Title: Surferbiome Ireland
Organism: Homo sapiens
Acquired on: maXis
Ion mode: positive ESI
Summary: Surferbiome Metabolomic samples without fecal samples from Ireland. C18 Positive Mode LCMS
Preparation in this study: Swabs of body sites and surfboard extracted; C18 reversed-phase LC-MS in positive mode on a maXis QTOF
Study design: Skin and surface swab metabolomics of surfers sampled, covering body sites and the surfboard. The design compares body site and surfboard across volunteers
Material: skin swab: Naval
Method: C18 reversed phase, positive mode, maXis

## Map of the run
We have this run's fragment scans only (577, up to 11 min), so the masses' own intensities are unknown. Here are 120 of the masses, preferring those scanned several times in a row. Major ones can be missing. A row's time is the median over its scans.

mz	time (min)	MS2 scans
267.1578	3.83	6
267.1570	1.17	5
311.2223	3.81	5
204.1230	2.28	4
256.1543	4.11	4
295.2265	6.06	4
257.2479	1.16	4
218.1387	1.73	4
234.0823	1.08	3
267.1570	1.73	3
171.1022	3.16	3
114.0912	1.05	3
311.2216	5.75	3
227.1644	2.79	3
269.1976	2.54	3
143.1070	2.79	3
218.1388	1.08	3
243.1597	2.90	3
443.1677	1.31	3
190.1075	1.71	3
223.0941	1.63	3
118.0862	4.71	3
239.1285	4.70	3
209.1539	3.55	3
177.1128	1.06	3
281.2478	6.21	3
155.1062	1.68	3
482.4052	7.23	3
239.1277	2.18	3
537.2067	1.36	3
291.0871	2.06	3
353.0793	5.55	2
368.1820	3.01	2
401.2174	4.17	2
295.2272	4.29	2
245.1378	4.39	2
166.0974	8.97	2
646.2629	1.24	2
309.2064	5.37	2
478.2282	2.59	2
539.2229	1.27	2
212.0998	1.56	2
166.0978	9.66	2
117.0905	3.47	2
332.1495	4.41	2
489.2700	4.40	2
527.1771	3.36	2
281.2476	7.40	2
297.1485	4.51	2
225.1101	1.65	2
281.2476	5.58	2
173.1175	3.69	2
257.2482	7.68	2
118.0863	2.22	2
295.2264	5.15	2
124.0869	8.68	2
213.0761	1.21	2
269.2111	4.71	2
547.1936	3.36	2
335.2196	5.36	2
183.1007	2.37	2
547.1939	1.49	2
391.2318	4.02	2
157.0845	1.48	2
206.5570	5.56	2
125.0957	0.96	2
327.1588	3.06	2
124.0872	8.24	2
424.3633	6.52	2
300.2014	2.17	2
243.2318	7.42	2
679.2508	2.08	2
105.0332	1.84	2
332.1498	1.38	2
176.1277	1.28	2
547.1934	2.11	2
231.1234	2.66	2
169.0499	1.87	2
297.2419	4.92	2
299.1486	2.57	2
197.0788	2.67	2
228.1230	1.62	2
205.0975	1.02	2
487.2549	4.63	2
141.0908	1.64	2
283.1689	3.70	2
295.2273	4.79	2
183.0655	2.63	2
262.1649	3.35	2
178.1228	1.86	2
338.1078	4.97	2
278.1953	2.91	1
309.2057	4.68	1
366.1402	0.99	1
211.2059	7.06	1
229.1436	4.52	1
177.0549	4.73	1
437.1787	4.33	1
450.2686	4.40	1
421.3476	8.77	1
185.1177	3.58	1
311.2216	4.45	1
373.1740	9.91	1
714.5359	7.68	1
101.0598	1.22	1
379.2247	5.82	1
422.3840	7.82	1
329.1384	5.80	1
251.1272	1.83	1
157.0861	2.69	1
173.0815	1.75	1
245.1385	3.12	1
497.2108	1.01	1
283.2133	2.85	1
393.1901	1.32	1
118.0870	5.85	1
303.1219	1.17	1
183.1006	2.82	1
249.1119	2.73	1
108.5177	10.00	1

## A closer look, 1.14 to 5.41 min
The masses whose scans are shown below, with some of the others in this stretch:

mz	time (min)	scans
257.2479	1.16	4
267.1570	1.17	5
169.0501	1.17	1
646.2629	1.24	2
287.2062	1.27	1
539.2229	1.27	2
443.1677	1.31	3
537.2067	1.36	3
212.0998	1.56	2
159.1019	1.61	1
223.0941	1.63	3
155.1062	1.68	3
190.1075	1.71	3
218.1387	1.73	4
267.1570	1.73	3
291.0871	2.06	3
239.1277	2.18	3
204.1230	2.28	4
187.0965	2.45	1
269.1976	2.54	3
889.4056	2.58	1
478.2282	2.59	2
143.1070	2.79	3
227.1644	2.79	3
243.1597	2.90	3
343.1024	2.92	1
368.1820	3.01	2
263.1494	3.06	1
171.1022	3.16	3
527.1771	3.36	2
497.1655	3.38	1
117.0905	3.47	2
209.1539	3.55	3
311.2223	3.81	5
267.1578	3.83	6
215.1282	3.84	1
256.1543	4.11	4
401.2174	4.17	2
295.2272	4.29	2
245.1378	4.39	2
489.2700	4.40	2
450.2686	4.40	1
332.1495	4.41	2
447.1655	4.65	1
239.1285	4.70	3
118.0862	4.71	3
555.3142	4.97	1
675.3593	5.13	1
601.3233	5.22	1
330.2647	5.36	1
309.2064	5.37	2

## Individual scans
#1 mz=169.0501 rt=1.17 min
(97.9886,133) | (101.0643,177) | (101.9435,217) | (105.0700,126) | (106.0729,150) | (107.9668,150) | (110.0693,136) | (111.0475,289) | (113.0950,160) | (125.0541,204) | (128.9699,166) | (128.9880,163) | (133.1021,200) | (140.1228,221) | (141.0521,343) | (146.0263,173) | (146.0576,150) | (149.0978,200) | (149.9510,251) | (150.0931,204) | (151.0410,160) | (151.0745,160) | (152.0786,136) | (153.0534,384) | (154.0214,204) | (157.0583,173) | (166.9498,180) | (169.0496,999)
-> Tentative composition C8H9O4+. Much of the strong signal is not assigned to this ion.

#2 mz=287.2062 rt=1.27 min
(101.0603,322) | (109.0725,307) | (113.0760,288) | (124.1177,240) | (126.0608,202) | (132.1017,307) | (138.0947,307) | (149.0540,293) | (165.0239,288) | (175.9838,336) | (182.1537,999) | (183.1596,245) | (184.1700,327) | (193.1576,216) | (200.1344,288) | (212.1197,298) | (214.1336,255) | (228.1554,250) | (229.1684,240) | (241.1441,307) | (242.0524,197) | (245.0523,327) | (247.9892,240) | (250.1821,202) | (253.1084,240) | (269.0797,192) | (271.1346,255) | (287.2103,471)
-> By mass alone: 101.0603 C5H9O2+. No confident formula. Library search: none.

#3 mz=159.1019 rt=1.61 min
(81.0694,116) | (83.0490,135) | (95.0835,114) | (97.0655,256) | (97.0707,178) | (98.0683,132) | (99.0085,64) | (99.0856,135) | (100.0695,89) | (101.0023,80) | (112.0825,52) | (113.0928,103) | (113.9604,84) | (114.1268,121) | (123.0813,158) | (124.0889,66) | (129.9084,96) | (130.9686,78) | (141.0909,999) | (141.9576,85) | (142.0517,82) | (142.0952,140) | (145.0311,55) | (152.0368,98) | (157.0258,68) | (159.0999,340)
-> The ion is C8H15O3+.
Peaks: 81.0694 = C6H9+ (loss of C2H6O3) | 83.0490 = C5H7O+ (loss of C3H8O2) | 97.0655 = C6H9O+ (loss of C2H6O2) | 123.0813 = C8H11O+ (loss of 2 H2O) | 141.0909 = C8H13O2+ (loss of H2O) | 159.0999 = precursor

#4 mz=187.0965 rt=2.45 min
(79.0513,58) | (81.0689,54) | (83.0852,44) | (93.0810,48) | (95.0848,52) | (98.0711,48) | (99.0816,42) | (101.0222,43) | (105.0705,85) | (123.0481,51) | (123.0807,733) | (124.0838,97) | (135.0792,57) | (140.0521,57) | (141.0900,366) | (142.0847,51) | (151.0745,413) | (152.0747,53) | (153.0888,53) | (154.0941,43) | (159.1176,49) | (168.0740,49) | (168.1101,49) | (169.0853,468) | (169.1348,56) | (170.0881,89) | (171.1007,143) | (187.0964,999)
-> C9H15O4+; most likely C9H14O4 as [M+H]+. No structure assigned.
Possible structures for C9H14O4 [M+H]+ (probability): 3-(7-oxooxepan-2-yl)propanoic acid, O=C(O)CCC1CCCCC(=O)O1 6% | other 94%
Peaks: 81.0689 = C6H9+ | 83.0852 = C6H11+ | 95.0848 = C7H11+ (loss of C2H4O4) | 105.0705 = C8H9+ | 123.0807 = C8H11O+ (loss of CH2O2 + H2O) | 151.0745 = C9H11O2+ (loss of 2 H2O) | 169.0853 = C9H13O3+ (loss of H2O) | 187.0964 = precursor

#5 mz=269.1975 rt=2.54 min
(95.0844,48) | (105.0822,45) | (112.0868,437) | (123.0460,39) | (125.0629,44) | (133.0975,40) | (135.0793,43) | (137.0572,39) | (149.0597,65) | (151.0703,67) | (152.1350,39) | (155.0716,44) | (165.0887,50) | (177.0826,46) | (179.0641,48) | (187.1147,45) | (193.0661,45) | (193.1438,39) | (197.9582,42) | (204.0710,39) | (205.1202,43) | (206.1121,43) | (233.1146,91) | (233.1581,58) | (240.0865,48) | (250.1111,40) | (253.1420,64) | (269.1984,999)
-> No confident formula. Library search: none.

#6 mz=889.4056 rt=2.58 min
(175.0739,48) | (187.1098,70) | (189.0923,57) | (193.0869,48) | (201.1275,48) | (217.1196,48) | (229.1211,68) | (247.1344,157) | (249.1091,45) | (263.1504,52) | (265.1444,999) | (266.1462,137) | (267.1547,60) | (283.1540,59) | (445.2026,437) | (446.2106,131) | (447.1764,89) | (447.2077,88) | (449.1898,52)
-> Tentative composition C42H65O20+.
Peaks: 193.0869 = C11H13O3+ | 201.1275 = C14H17O+ | 229.1211 = C15H17O2+ | 247.1344 = C15H19O3+ | 263.1504 = C12H23O6+ | 265.1444 = C15H21O4+ | 283.1540 = C15H23O5+ | 445.2026 = C28H29O5+ | 446.2106 = C28H30O5+• | 447.1764 = C34H23O+ | 449.1898 = C34H25O+

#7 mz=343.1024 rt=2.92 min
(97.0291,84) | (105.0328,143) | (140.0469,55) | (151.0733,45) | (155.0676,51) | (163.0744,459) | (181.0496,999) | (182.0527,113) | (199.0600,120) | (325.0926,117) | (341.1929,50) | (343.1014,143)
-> The ion is C15H19O9+.
Peaks: 97.0291 = C5H5O2+ | 105.0328 = C7H5O+ | 163.0744 = C10H11O2+ | 181.0496 = C9H9O4+ | 199.0600 = C9H11O5+ | 325.0926 = C15H17O8+ (loss of H2O) | 343.1014 = precursor

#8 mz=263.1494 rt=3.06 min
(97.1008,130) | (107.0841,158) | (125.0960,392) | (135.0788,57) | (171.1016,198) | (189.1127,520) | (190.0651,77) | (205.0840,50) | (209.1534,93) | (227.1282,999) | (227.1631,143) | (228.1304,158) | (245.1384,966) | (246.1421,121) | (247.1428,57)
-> C12H23O6+; most likely C12H22O6 as [M+H]+. No structure assigned. Class: Hydroxy acids and derivatives.
Peaks: 97.1008 = C7H13+ | 125.0960 = C8H13O+ | 171.1016 = C9H15O3+ (loss of C3H8O3) | 189.1127 = C9H17O4+ (loss of C3H6O2) | 227.1282 = C12H19O4+ (loss of 2 H2O) | 245.1384 = C12H21O5+ (loss of H2O)

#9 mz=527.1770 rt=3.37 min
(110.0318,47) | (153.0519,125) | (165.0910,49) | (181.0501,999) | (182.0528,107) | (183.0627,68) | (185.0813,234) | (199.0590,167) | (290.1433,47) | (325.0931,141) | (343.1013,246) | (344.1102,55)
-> C24H31O13+; most likely C24H30O13 as [M+H]+. No structure assigned. Class: Tannins.
Possible structures for C24H30O13 [M+H]+ (probability): COc1cc(C(=O)OCC2OC(Oc3cc(OC)c(OC)c(OC)c3)C(O)C(O)C2O)cc(OC)c1O 20% | COc1cc(OC)c(OC2OC(COC(=O)c3cc(OC)c(O)c(OC)c3)C(O)C(O)C2O)c(OC)c1 (in silico) 4% | other 76%
Peaks: 165.0910 = C10H13O2+ | 181.0501 = C9H9O4+ | 185.0813 = C9H13O4+ | 199.0590 = C9H11O5+ | 325.0931 = C15H17O8+ | 343.1013 = C15H19O9+

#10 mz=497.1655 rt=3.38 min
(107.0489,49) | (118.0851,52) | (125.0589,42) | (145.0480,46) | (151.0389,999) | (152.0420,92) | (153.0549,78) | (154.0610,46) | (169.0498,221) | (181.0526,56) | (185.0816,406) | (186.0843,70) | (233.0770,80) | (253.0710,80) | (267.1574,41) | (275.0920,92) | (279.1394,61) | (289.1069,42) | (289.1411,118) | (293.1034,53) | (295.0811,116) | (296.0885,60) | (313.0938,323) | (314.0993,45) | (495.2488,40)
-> C23H29O12+; most likely C23H28O12 as [M+H]+. No structure assigned. Class: Tannins.
Possible structures for C23H28O12 [M+H]+ (probability): COc1cc(C(=O)OCC2OC(Oc3cc(OC)c(OC)c(OC)c3)C(O)C(O)C2O)ccc1O 52% | other 48%
Peaks: 107.0489 = C7H7O+ | 125.0589 = C7H9O2+ | 151.0389 = C8H7O3+ | 153.0549 = C8H9O3+ | 169.0498 = C8H9O4+ | 185.0816 = C9H13O4+ | 253.0710 = C12H13O6+ | 267.1574 = C15H23O4+ | 275.0920 = C15H15O5+ | 279.1394 = C19H19O2+ | 289.1069 = C16H17O5+ | 293.1034 = C15H17O6+ | 295.0811 = C14H15O7+ | 313.0938 = C14H17O8+

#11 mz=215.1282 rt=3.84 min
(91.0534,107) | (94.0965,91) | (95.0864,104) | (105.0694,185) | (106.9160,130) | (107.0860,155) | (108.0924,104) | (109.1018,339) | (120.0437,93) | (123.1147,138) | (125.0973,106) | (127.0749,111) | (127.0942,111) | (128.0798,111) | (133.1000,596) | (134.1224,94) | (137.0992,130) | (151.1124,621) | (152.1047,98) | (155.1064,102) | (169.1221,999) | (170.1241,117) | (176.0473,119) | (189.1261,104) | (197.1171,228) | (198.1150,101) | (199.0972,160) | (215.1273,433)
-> C11H19O4+; most likely C11H18O4 as [M+H]+. No structure assigned.
Peaks: 91.0534 = C7H7+ | 95.0864 = C7H11+ | 105.0694 = C8H9+ | 107.0860 = C8H11+ | 109.1018 = C8H13+ | 127.0749 = C7H11O2+ (loss of C4H8O2) | 151.1124 = C10H15O+ (loss of CH2O2 + H2O) | 155.1064 = C9H15O2+ (loss of C2H4O2) | 169.1221 = C10H17O2+ (loss of CH2O2) | 197.1171 = C11H17O3+ (loss of H2O) | 199.0972 = C10H15O4+ (loss of CH4) | 215.1273 = precursor

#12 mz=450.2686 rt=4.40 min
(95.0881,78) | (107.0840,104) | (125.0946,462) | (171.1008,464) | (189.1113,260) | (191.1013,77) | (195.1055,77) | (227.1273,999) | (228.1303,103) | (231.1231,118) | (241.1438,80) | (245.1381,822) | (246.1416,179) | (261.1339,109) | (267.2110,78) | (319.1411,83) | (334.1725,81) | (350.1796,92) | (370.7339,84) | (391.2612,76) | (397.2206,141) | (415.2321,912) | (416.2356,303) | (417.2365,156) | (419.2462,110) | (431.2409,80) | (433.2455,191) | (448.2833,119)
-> Tentative composition C21H40NO9+.
Peaks: 171.1008 = C9H15O3+ | 189.1113 = C9H17O4+ | 227.1273 = C12H19O4+ | 231.1231 = C11H19O5+ | 241.1438 = C13H21O4+ | 245.1381 = C12H21O5+ | 261.1339 = C12H21O6+ | 267.2110 = C20H27+ | 350.1796 = C15H28NO8+ | 397.2206 = C21H33O7+ (loss of 2 H2O + NH3) | 415.2321 = C21H35O8+ (loss of H2O + NH3) | 433.2455 = C21H37O9+ (loss of NH3)

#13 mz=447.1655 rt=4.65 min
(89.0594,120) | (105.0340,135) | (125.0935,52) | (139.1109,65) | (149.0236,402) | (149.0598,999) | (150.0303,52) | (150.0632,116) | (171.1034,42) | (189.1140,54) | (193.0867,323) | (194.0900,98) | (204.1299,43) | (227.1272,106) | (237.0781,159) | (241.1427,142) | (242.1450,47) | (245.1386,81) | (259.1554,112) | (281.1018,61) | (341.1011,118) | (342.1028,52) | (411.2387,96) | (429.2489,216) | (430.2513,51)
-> C23H27O9+; most likely C23H26O9 as [M+H]+. No structure assigned. Class: Benzene and substituted derivatives.
Possible structures for C23H26O9 [M+H]+ (probability): O=C(OCCOCCOC(=O)c1ccccc1C(=O)OCCOCCO)c1ccccc1 (in silico) 22% | other 78%
Peaks: 89.0594 = C4H9O2+ | 105.0340 = C7H5O+ | 139.1109 = C9H15O+ | 149.0236 = C8H5O3+ | 149.0598 = C9H9O2+ | 193.0867 = C11H13O3+ | 227.1272 = C12H19O4+ | 241.1427 = C13H21O4+ | 245.1386 = C12H21O5+ | 281.1018 = C14H17O6+ | 341.1011 = C19H17O6+

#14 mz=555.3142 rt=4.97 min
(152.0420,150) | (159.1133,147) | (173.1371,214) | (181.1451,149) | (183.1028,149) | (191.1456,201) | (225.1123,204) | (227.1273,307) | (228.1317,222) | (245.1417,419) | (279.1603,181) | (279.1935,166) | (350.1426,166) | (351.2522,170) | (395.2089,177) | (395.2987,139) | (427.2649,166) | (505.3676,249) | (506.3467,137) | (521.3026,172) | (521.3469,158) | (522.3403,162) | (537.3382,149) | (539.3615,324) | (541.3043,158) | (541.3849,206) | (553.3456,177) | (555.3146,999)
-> Tentative composition C27H48NaO10+. Another ion of the same compound would help confirm this. Much of the strong signal is not assigned to this ion.

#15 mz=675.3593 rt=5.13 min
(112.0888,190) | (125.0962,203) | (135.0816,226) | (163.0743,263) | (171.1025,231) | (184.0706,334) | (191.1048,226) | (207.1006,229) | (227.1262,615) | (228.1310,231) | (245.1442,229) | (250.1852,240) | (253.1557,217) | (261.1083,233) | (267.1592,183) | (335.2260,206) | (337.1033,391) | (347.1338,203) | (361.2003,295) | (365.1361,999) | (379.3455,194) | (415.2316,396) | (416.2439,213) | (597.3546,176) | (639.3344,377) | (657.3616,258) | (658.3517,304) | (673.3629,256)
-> Mass differences fit 2 H2O to 639.3344. By mass alone: 171.1025 C9H15O3+. No confident formula. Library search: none.

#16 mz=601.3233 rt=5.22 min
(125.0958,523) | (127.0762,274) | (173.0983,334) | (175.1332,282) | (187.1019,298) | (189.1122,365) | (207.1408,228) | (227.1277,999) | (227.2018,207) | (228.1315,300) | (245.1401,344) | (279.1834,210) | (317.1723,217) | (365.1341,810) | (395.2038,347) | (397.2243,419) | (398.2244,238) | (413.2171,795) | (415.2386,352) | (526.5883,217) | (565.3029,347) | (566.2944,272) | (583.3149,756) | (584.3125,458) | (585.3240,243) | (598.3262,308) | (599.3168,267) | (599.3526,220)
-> Mass differences fit 2 H2O to 565.3029. By mass alone: 127.0762 C7H11O2+. No confident formula. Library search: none.

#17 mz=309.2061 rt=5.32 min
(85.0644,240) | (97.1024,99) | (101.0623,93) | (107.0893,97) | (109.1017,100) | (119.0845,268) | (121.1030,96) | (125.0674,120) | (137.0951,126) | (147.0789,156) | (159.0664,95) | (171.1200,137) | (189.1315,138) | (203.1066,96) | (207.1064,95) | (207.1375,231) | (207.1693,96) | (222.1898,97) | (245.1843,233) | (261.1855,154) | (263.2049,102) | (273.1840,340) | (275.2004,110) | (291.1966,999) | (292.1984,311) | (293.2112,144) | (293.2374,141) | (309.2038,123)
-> The ion is C18H29O4+.
Peaks: 85.0644 = C5H9O+ | 109.1017 = C8H13+ | 119.0845 = C9H11+ | 137.0951 = C9H13O+ | 207.1375 = C13H19O2+ | 261.1855 = C17H25O2+ (loss of CH4O2) | 273.1840 = C18H25O2+ (loss of 2 H2O) | 291.1966 = C18H27O3+ (loss of H2O) | 309.2038 = precursor

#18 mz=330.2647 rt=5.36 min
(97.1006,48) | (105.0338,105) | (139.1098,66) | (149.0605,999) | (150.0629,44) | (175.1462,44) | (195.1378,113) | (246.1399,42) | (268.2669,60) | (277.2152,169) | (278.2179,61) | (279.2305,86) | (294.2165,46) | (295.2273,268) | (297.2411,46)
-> The ion is C18H36NO4+.
Peaks: 97.1006 = C7H13+ | 105.0338 = C7H5O+ | 149.0605 = C9H9O2+ | 277.2152 = C18H29O2+ (loss of 2 H2O + NH3) | 295.2273 = C18H31O3+ (loss of H2O + NH3)

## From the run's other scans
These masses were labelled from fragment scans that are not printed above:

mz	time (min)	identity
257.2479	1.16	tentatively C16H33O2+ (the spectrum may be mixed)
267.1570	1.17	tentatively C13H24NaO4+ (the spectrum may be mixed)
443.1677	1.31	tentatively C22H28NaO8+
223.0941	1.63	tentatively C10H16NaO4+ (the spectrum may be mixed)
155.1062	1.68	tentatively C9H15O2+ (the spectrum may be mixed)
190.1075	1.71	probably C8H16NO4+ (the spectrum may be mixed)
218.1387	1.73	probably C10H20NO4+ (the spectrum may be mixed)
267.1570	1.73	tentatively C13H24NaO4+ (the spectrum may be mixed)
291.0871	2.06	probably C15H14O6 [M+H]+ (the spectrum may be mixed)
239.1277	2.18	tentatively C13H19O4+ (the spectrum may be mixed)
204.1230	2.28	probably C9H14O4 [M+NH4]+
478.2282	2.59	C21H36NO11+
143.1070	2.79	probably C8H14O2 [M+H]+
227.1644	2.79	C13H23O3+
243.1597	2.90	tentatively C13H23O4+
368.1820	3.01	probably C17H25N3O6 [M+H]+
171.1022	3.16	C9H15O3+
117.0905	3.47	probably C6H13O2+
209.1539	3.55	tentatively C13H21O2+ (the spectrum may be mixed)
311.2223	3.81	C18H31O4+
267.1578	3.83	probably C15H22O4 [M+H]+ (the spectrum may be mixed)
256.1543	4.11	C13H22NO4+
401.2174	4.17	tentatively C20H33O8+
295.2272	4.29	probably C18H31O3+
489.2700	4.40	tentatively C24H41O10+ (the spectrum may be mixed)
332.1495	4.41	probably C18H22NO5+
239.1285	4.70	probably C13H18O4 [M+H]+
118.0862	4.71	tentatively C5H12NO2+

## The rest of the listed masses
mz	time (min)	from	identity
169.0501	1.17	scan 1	tentatively C8H9O4+ (the spectrum may be mixed)
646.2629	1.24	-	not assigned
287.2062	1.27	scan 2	not assigned
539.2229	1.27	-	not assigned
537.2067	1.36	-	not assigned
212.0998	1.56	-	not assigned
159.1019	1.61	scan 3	C8H15O3+
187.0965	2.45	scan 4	probably C9H14O4 [M+H]+
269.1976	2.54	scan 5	not assigned
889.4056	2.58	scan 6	tentatively C42H65O20+
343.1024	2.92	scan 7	C15H19O9+
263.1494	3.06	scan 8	probably C12H22O6 [M+H]+
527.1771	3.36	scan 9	probably C24H30O13 [M+H]+
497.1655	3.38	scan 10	probably C23H28O12 [M+H]+
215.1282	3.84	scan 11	probably C11H18O4 [M+H]+
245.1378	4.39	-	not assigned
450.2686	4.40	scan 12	tentatively C21H40NO9+
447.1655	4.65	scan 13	probably C23H26O9 [M+H]+
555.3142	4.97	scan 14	tentatively C27H48NaO10+ (the spectrum may be mixed)
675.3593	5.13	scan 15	not assigned
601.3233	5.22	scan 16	not assigned
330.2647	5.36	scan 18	C18H36NO4+
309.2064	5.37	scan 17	C18H29O4+